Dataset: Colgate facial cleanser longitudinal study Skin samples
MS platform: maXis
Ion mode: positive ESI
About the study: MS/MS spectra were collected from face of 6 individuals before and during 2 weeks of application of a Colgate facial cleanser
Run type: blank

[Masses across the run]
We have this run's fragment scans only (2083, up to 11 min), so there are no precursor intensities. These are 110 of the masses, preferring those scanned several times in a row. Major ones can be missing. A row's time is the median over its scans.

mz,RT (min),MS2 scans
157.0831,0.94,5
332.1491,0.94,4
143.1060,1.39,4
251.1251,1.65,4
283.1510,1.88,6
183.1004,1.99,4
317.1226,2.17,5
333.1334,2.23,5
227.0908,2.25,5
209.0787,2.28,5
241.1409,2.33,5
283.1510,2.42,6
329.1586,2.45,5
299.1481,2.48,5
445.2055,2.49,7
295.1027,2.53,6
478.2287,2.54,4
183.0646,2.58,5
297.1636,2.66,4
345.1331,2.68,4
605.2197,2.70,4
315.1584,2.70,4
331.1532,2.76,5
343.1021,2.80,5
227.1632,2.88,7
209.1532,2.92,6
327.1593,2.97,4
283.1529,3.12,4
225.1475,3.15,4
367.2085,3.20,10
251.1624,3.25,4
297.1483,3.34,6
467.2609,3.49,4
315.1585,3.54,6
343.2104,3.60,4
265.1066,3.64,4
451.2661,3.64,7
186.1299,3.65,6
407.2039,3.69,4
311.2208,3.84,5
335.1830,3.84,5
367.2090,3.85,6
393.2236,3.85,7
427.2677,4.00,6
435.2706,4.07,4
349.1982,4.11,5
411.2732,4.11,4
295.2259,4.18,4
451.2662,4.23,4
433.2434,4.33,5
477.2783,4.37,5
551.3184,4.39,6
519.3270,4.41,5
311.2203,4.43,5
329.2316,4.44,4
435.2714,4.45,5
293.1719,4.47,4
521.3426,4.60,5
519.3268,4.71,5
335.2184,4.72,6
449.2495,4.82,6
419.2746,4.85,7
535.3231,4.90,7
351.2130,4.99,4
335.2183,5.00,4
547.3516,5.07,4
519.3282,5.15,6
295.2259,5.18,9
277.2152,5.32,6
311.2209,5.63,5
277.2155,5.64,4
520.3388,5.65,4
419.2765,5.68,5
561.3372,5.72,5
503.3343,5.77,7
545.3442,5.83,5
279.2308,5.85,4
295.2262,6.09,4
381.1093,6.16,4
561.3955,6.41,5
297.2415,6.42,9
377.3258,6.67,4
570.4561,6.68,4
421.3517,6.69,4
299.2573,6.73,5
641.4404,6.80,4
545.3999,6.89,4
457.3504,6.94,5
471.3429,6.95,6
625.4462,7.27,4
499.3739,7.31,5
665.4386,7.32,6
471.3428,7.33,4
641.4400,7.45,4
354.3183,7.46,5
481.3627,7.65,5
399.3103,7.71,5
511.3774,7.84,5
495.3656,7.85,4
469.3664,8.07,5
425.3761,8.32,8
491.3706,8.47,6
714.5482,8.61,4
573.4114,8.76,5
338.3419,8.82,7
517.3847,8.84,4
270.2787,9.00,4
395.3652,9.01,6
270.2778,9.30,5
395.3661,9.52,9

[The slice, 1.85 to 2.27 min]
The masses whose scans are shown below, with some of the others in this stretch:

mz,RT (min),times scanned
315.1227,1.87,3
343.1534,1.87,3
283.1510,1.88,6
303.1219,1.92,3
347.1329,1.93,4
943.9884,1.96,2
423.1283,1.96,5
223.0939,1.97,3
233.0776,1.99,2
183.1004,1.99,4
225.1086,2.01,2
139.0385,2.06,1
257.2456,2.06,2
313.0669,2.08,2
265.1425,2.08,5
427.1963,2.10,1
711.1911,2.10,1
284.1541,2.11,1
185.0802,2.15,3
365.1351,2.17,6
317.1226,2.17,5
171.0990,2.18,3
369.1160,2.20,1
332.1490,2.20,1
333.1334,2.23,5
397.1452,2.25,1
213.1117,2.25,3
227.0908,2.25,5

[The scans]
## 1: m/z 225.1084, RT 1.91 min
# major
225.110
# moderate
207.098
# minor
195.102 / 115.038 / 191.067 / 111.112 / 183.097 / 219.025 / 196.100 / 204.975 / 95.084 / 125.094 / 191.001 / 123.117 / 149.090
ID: Ion formula probably C10H18NaO4+. This scan alone may not settle the call.
Peaks: 225.110 precursor; 207.098 C10H16NaO3+ loss of H2O; 183.097 C8H16NaO3+ loss of C2H2O; 125.094 C6H14NaO+ loss of C4H4O3; 123.117 C9H15+ loss of CH3NaO4; 115.038 C5H7O3+ loss of C5H11NaO

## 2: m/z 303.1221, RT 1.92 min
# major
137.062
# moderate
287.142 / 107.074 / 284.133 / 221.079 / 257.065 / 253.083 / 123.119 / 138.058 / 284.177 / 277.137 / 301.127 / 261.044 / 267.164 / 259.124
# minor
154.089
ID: Ion formula probably C17H19O5+. This scan alone may not settle the call. Much of the strong signal is not assigned to this ion.

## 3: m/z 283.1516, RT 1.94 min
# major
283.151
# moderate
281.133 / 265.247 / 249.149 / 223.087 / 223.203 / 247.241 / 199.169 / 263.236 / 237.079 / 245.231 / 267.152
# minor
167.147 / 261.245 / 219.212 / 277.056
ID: Ion formula probably C15H23O5+. This scan alone may not settle the call.

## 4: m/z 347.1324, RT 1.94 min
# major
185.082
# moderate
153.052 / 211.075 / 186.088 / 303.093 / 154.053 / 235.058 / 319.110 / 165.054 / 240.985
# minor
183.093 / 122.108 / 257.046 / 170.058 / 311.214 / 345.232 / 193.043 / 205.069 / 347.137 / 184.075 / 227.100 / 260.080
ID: Likely formula C15H22O9 ([M+H]+, ion C15H23O9+). Class: Organooxygen compounds.
Peaks: 211.075 C14H11O2+; 205.069 C8H13O6+ loss of C7H10O3; 185.082 C9H13O4+ loss of C6H10O5; 165.054 C9H9O3+ loss of C6H14O6

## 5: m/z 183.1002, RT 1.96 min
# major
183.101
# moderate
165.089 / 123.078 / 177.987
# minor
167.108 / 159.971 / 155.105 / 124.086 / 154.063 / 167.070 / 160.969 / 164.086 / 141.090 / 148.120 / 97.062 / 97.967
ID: Ion formula C10H15O3+; adduct and structure open. This scan alone may not settle the call.

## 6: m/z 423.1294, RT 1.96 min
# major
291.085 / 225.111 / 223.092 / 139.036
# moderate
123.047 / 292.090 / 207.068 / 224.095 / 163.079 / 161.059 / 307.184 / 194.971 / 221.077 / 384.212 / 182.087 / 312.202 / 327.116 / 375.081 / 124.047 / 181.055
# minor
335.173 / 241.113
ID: Ion formula C20H23O10+; adduct and structure open. This scan alone may not settle the call. Much of the strong signal is not assigned to this ion.

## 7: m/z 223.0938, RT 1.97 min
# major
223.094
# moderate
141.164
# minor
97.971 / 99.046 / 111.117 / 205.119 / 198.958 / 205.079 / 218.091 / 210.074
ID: Ion formula probably C10H16NaO4+. This scan alone may not settle the call.

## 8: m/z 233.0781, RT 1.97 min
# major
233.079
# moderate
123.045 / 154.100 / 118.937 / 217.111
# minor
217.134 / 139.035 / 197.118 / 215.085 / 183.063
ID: Ion formula probably C11H14NaO4+. This scan alone may not settle the call.

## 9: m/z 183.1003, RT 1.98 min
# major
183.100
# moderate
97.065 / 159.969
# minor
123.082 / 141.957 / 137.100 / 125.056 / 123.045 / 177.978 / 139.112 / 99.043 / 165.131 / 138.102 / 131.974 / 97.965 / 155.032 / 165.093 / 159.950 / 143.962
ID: Ion formula probably C10H15O3+.

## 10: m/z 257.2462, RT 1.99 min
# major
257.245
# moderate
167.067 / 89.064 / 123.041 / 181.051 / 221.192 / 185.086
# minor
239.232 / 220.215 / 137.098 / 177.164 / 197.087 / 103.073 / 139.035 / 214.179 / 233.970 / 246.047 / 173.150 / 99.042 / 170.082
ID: Ion formula probably C16H33O2+. This scan alone may not settle the call.

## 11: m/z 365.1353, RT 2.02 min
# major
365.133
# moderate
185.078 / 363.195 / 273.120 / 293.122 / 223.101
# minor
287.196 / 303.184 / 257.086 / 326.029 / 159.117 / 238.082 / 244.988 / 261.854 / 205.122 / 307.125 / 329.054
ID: Ion formula probably C20H22NaO5+. This ion alone may not settle the call.

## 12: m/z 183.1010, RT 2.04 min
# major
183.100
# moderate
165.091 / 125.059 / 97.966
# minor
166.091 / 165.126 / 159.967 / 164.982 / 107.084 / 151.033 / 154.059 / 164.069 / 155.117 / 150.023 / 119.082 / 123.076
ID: Likely formula C10H14O3 ([M+H]+, ion C10H15O3+).
Possible structures for C10H14O3 [M+H]+ (probability): 8,9-dimethyl-4,10-dioxatricyclo[5.2.1.02,6]decan-3-one, CC1C(C)C2OC1C1COC(=O)C12: 4%; CC1=COC(O)C2C(CO)=CCC12: 4%; 4a,5,6,7,8,8a-hexahydro-1H-isochromene-4-carboxylic acid, O=C(O)C1=COCC2CCCCC12: 4%; not listed: 88%
Peaks: 183.100 precursor; 165.091 C10H13O2+ loss of H2O; 125.059 C7H9O2+ loss of C3H6O; 107.084 C8H11+ loss of C2H4O3

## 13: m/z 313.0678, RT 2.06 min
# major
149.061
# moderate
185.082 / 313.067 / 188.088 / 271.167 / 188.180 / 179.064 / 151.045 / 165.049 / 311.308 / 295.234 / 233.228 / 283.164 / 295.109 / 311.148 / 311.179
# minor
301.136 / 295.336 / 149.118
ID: Ion formula C15H14NaO6+; adduct and structure open. This ion alone may not settle the call. Much of the strong signal is not assigned to this ion.

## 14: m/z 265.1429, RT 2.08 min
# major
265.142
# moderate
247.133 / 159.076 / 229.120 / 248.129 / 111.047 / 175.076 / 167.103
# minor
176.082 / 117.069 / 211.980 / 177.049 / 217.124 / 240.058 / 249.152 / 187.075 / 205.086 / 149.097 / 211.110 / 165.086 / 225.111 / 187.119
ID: Ion formula C15H21O4+; adduct and structure open.

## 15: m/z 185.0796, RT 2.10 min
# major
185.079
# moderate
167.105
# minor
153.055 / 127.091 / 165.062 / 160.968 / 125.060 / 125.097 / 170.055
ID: Fragments with one fitting formula: 170.055 C6H8N3O3+.

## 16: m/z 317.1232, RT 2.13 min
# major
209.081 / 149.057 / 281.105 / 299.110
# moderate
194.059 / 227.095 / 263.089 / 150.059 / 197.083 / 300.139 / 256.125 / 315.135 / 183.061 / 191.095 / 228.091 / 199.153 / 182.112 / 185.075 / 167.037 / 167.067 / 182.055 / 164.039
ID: Ion formula probably C14H21O8+. This scan alone may not settle the call. Much of the strong signal is not assigned to this ion.

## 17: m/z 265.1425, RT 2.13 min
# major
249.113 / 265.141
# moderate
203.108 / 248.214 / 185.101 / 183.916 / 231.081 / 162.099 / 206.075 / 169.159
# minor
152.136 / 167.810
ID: Ion formula probably C15H21O4+. This scan alone may not settle the call.

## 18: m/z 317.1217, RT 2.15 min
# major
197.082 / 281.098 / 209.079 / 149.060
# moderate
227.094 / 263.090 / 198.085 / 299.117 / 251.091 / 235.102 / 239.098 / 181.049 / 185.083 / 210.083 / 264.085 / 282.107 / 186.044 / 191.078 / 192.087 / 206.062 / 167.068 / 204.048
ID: Ion formula probably C14H21O8+. This scan alone may not settle the call.

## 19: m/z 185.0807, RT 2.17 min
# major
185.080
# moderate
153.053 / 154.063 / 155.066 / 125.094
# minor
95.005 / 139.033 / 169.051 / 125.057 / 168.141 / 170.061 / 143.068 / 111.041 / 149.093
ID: Ion formula C9H13O4+; adduct and structure open.

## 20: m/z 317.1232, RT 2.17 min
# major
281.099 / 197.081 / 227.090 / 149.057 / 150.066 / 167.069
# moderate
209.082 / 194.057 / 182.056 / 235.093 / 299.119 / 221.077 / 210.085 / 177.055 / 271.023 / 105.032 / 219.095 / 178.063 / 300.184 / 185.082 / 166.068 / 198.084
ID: Ion formula probably C14H21O8+. This scan alone may not settle the call. Much of the strong signal is not assigned to this ion.

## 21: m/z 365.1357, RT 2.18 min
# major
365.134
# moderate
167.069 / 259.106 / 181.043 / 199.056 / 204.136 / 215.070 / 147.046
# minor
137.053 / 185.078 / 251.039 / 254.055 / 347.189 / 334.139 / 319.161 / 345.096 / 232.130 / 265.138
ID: Ion formula probably C20H22NaO5+. This ion alone may not settle the call.

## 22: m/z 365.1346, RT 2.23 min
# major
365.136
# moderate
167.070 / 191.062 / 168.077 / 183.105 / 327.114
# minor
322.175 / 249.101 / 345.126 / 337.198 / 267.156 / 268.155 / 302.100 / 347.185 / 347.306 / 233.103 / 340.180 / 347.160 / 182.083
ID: Ion formula probably C20H22NaO5+. This ion alone may not settle the call.

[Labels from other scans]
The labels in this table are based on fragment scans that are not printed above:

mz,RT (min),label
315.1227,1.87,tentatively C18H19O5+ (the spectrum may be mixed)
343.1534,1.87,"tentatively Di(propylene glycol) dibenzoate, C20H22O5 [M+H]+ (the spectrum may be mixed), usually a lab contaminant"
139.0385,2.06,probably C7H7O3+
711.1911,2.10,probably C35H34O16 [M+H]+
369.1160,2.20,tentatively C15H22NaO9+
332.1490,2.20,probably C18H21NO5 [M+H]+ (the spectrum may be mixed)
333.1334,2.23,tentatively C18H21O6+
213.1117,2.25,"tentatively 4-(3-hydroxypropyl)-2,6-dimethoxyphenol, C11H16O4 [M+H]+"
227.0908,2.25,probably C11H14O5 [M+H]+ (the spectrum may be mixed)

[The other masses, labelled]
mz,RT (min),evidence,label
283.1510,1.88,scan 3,tentatively C15H23O5+
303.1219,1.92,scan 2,tentatively C17H19O5+ (the spectrum may be mixed)
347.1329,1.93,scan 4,probably C15H22O9 [M+H]+
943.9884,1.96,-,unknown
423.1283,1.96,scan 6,probably C20H23O10+ (the spectrum may be mixed)
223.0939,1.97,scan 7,tentatively C10H16NaO4+
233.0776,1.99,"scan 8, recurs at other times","tentatively C11H14NaO4+ (perhaps background, or a peak's tail)"
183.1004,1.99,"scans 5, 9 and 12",probably C10H14O3 [M+H]+
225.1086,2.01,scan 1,tentatively C10H18NaO4+
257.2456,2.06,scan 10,tentatively C16H33O2+
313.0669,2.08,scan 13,probably C15H14NaO6+ (the spectrum may be mixed)
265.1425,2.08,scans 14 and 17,probably C15H21O4+
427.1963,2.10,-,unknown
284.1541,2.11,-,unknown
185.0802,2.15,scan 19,probably C9H13O4+
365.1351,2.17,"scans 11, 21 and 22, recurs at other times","tentatively C20H22NaO5+ (perhaps background, or a peak's tail)"
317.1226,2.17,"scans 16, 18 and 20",tentatively C14H21O8+ (the spectrum may be mixed)
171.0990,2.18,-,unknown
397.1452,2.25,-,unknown